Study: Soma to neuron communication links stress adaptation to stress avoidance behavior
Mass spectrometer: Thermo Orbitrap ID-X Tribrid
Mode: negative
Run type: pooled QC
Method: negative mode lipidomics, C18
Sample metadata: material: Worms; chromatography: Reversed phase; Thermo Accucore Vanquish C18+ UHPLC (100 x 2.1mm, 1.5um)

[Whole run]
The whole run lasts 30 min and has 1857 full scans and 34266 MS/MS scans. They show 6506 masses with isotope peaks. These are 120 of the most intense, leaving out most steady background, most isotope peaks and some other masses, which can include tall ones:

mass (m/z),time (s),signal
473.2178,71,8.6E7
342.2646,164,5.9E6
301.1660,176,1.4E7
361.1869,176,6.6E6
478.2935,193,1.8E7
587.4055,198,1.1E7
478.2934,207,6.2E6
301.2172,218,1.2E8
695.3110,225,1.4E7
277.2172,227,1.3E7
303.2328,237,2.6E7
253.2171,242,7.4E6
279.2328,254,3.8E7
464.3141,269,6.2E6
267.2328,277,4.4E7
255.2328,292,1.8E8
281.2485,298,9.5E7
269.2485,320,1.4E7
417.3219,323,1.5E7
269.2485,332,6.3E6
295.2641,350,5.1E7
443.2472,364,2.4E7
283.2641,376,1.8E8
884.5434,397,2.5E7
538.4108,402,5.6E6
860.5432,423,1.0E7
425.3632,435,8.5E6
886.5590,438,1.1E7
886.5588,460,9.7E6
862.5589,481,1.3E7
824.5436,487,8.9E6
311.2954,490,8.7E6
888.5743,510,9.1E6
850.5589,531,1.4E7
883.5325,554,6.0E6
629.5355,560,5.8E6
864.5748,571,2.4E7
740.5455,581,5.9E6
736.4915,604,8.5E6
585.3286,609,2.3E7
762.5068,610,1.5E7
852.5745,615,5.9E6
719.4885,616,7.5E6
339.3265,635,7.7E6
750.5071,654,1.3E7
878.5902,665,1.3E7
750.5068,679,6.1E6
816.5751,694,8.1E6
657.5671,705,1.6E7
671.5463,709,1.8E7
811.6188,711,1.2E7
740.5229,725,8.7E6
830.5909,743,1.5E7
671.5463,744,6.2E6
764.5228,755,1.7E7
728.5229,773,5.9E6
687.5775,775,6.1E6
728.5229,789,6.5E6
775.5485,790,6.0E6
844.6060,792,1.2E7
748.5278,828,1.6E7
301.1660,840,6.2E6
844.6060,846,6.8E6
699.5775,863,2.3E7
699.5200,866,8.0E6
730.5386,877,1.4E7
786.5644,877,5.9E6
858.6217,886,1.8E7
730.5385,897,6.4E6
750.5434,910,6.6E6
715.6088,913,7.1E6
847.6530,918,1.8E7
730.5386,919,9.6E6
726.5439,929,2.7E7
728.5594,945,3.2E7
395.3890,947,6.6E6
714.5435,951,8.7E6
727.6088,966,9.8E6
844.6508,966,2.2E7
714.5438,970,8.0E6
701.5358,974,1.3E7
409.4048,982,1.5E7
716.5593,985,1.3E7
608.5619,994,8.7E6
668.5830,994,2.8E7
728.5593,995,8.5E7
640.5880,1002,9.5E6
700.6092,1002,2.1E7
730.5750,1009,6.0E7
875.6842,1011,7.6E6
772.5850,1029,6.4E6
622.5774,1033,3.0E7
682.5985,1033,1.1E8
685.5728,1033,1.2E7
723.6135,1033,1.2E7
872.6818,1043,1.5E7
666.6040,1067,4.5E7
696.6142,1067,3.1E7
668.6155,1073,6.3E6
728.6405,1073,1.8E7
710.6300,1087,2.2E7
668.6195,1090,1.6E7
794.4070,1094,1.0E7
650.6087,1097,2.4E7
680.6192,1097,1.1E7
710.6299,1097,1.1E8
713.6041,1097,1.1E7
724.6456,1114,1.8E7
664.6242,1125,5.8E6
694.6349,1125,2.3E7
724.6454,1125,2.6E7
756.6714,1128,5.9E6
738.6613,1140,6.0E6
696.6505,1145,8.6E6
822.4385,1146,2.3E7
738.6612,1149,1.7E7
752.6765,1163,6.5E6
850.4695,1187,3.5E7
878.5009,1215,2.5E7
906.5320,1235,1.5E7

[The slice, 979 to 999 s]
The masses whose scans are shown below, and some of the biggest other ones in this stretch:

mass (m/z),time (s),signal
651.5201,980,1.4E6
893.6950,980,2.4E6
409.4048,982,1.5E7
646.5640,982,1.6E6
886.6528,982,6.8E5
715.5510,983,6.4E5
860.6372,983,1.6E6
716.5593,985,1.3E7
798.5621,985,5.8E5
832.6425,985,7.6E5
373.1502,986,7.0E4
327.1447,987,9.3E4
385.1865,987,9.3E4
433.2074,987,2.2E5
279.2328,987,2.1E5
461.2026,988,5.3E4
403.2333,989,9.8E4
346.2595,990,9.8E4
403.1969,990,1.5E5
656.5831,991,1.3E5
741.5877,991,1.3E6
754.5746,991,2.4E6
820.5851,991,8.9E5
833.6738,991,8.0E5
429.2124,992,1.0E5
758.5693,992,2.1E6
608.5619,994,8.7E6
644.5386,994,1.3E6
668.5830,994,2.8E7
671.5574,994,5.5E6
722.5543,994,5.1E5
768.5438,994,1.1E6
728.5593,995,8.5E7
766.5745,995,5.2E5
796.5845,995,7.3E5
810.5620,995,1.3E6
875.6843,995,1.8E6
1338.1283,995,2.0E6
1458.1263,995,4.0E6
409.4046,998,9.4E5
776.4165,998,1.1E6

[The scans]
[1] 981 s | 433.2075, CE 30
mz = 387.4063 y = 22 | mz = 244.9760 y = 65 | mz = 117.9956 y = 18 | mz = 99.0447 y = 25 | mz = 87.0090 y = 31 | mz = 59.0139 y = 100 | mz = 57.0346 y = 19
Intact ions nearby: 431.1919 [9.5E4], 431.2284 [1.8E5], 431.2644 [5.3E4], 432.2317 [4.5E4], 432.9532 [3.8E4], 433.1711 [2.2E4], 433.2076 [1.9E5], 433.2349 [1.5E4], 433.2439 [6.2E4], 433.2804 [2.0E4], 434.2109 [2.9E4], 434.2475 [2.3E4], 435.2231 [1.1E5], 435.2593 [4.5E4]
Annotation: Ion formula probably C20H33O10-. A better scan would help confirm this.
Annotated peaks:
- 99.0447 C5H7O2-
- 87.0090 C3H3O3-
- 59.0139 C2H3O2-
- 57.0346 C3H5O-

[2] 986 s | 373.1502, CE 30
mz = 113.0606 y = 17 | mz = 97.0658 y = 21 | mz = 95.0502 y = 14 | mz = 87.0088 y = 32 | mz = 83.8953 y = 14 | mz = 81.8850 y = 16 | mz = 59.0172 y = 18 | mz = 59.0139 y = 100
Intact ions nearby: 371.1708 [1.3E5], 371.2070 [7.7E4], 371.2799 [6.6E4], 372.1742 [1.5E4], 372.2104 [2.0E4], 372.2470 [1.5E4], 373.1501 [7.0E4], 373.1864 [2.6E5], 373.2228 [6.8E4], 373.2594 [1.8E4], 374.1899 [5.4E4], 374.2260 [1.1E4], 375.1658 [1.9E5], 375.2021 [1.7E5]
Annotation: Ion formula probably C17H25O9-. The spectrum may be mixed.
Annotated peaks:
- 113.0606 C6H9O2-
- 97.0658 C6H9O-
- 95.0502 C6H7O-
- 87.0088 C3H3O3-
- 59.0139 C2H3O2-

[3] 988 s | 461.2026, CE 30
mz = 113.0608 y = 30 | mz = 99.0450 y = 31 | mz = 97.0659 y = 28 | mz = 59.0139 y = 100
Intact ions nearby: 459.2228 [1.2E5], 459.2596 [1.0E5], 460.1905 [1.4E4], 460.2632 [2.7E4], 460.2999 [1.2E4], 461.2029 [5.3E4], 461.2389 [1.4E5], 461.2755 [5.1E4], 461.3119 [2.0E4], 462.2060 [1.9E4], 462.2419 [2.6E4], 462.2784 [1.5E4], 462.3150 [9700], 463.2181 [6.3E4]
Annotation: Ion formula probably C21H33O11-. The spectrum may be mixed.
Annotated peaks:
- 113.0608 C6H9O2-
- 99.0450 C5H7O2-
- 97.0659 C6H9O-
- 59.0139 C2H3O2-

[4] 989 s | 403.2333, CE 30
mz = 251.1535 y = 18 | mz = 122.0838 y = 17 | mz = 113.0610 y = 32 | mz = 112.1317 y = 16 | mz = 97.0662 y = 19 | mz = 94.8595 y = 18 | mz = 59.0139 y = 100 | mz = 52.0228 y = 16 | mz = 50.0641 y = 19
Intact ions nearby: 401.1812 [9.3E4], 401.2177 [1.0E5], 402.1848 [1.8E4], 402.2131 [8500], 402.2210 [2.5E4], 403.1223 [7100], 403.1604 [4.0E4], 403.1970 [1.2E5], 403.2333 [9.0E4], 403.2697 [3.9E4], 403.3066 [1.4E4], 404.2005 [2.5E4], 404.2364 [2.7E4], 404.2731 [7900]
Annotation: Ion formula C20H35O8-; adduct and structure open. A better scan would help confirm this. The spectrum may be mixed.
Annotated peaks:
- 113.0610 C6H9O2-
- 97.0662 C6H9O-
- 59.0139 C2H3O2-

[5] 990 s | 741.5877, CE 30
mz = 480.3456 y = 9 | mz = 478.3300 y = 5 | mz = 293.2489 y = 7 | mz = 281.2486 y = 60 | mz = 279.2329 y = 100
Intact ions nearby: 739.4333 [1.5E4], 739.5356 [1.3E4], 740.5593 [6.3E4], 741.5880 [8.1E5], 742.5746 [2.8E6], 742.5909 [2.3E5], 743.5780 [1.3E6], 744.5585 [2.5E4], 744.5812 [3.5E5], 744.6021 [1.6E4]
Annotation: Ion formula probably C43H81O9-. Another ion of the same compound would help confirm this.
Annotated peaks:
- 293.2489 C19H33O2-
- 281.2486 C18H33O2-
- 279.2329 C18H31O2-

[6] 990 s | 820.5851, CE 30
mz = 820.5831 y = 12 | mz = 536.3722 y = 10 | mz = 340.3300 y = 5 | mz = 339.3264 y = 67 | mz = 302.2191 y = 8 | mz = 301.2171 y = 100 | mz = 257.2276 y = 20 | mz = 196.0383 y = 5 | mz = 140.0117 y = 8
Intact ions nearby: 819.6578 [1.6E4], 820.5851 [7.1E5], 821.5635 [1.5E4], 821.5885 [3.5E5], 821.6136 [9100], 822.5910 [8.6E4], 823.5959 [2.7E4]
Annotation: PE 20:5_22:0, C47H84NO8P, [M-H]-; phosphatidylethanolamine by its class-specific fragments. Double-bond positions are not determined.
Annotated peaks:
- 820.5831 C47H83NO8P- (precursor)
- 536.3722 C27H55NO7P-
- 339.3264 C22H43O2-
- 301.2171 C20H29O2-
- 257.2276 C19H29-
- 196.0383 C5H11NO5P-
- 140.0117 C2H7NO4P-

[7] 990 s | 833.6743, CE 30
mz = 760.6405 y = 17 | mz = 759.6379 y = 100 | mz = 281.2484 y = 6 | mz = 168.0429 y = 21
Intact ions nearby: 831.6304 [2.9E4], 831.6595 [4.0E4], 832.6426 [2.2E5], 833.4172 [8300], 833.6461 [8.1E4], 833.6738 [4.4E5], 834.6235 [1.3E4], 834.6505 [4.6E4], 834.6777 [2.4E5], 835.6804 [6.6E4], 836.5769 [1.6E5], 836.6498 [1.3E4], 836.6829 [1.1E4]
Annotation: Probably SM 39:0;O2, C44H91N2O6P, as [M+CH3COO]-.
Annotated peaks:
- 759.6379 C43H88N2O6P-
- 281.2484 C18H33O2-
- 168.0429 C4H11NO4P-

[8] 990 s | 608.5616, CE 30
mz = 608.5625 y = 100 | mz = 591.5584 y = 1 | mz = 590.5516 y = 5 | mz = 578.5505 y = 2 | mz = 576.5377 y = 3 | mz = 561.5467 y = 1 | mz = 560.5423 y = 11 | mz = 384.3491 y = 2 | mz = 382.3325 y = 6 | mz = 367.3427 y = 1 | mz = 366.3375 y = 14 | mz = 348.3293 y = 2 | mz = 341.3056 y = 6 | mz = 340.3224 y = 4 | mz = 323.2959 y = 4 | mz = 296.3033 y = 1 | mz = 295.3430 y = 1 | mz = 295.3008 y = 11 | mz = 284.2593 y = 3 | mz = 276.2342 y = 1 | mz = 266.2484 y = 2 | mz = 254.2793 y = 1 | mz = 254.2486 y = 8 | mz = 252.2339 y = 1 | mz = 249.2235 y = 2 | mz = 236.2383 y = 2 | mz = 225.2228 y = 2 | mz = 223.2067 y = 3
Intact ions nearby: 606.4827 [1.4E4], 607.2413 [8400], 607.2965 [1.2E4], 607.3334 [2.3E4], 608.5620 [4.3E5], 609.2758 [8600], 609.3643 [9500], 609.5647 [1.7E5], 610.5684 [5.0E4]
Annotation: Ion formula C38H74NO4-; adduct and structure open.
Annotated peaks:
- 608.5625 C38H74NO4- (precursor)
- 590.5516 C38H72NO3-
- 578.5505 C37H72NO3-
- 560.5423 C37H70NO2-
- 384.3491 C23H46NO3-
- 382.3325 C23H44NO3-
- 366.3375 C23H44NO2-
- 341.3056 C21H41O3-
- 340.3224 C21H42NO2-
- 323.2959 C21H39O2-
- 295.3008 C20H39O-
- 284.2593 C17H34NO2-
- 266.2484 C17H32NO-
- 254.2486 C16H32NO-
- 252.2339 C16H30NO-
- 236.2383 C16H30N-
- 225.2228 C15H29O-
- 223.2067 C15H27O-

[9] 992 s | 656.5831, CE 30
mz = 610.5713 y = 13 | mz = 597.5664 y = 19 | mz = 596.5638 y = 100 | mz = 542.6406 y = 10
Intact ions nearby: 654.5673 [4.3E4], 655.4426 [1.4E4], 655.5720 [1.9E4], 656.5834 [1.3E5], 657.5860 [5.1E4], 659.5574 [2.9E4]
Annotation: Tentatively the lipid Cer 38:0;O3 (C38H77NO4, [M+HCOO]-).
Annotated peaks:
- 596.5638 C37H74NO4-

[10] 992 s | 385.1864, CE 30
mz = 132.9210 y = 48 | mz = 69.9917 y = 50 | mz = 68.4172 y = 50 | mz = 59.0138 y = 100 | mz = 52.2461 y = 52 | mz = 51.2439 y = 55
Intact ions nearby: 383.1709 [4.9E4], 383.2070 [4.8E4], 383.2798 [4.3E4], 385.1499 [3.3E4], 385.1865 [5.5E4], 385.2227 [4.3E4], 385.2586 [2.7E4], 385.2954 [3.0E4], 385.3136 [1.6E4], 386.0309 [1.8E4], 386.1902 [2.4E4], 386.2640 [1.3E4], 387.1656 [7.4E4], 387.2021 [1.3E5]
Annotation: Ion formula probably C19H29O8-. A better scan would help confirm this. Much of the strong signal is not assigned to this ion. The spectrum may be mixed.

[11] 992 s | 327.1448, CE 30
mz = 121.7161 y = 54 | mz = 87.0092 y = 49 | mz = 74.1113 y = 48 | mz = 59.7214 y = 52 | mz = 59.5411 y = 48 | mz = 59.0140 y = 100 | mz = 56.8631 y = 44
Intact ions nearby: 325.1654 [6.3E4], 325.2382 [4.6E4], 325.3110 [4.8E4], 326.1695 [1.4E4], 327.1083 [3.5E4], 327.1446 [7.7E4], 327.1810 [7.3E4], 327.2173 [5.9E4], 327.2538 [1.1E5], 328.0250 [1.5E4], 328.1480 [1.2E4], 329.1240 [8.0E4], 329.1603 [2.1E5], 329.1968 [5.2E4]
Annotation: Ion formula probably C16H23O7-. A better scan would help confirm this. The spectrum may be mixed.

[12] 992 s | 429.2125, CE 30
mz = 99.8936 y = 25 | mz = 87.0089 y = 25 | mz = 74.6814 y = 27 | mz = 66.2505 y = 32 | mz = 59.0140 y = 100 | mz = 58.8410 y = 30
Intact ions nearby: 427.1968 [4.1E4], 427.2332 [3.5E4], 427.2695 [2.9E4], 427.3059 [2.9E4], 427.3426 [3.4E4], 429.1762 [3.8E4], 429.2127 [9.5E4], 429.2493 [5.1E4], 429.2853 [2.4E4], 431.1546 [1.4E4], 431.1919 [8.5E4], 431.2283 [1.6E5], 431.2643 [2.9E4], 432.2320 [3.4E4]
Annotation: Ion formula probably C21H33O9-. The spectrum may be mixed.
Annotated peaks:
- 87.0089 C3H3O3-
- 59.0140 C2H3O2-

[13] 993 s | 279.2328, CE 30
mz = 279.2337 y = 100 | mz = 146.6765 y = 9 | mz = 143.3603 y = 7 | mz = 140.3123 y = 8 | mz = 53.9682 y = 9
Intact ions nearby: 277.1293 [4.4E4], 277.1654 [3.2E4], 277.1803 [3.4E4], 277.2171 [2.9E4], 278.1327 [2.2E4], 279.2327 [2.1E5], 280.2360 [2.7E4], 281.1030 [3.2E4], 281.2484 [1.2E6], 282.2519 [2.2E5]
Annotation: Ion formula C18H31O2-; adduct and structure open. May be an in-source fragment.

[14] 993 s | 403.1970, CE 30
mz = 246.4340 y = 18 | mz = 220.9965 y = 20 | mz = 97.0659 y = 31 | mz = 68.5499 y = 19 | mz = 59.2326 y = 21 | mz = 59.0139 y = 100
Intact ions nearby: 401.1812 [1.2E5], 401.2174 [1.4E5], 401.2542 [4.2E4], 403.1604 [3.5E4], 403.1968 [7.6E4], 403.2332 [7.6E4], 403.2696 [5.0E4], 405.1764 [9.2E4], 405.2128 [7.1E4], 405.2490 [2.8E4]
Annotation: Ion formula probably C19H31O9-. The spectrum may be mixed.
Annotated peaks:
- 97.0659 C6H9O-
- 59.0139 C2H3O2-

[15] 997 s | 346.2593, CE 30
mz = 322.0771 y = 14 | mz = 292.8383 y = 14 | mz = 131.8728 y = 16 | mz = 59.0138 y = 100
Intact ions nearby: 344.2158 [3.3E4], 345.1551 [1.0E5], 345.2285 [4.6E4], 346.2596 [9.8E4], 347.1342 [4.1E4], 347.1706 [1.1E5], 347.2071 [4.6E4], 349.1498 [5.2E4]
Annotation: Ion formula C18H36NO5-; adduct and structure open.
Annotated peaks:
- 59.0138 C2H3O2-

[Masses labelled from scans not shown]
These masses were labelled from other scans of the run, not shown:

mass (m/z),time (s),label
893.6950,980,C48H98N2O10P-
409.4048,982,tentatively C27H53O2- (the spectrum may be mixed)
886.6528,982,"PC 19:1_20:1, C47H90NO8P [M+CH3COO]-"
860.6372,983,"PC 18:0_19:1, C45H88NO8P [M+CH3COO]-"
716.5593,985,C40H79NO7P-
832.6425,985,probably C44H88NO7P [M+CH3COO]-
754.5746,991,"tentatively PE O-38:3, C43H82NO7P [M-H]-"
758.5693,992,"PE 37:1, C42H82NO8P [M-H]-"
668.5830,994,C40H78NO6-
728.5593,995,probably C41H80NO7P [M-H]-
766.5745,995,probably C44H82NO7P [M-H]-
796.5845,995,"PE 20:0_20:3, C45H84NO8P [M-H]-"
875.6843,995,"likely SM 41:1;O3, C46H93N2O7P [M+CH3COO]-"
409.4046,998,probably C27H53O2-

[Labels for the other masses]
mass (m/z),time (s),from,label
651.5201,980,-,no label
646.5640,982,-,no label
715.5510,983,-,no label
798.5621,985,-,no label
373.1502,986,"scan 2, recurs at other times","tentatively C17H25O9- (the spectrum may be mixed) (perhaps background, or a peak's tail)"
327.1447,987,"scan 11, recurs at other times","tentatively C16H23O7- (the spectrum may be mixed) (perhaps background, or a peak's tail)"
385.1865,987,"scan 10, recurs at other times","tentatively C19H29O8- (the spectrum may be mixed) (perhaps background, or a peak's tail)"
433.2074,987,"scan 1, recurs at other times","tentatively C20H33O10- (perhaps background, or a peak's tail)"
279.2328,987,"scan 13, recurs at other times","probably C18H31O2- (perhaps background, or a peak's tail)"
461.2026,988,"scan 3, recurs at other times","tentatively C21H33O11- (the spectrum may be mixed) (perhaps background, or a peak's tail)"
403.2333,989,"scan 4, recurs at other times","probably C20H35O8- (the spectrum may be mixed) (perhaps background, or a peak's tail)"
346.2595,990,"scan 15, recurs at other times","C18H36NO5- (perhaps background, or a peak's tail)"
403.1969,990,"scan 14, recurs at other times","tentatively C19H31O9- (the spectrum may be mixed) (perhaps background, or a peak's tail)"
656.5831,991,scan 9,"tentatively Cer 38:0;O3, C38H77NO4 [M+HCOO]-"
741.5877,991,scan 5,tentatively C43H81O9-
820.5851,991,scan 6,"PE 20:5_22:0, C47H84NO8P [M-H]-"
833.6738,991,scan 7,"likely SM 39:0;O2, C44H91N2O6P [M+CH3COO]-"
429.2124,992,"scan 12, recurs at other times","tentatively C21H33O9- (the spectrum may be mixed) (perhaps background, or a peak's tail)"
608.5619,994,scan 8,"C38H74NO4-, which with 644.5386, 671.5574 and 722.5543 fits [M-H]- of C38H75NO4"
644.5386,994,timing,probably [M+Cl]- of the molecule that gives 608.5619 (C38H75NO4)
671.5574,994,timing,probably [M+NO3]- of the molecule that gives 608.5619 (C38H75NO4)
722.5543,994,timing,probably [M+CF3COO]- of the molecule that gives 608.5619 (C38H75NO4)
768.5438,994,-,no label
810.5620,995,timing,probably [M-H+CH3COONa]- of the molecule that gives 728.5593 (C41H80NO7P)
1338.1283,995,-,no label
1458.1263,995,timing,probably [2M-H]- of the molecule that gives 728.5593 (C41H80NO7P)
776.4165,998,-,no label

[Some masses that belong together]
- At 994 s, 4 masses probably come from one molecule, C38H75NO4: 608.5619 [M-H]-, 644.5386 [M+Cl]-, 671.5574 [M+NO3]- and 722.5543 [M+CF3COO]-.
- At 995 s, 3 masses probably come from one molecule, C41H80NO7P: 728.5593 [M-H]-, 810.5620 [M-H+CH3COONa]- and 1458.1263 [2M-H]-.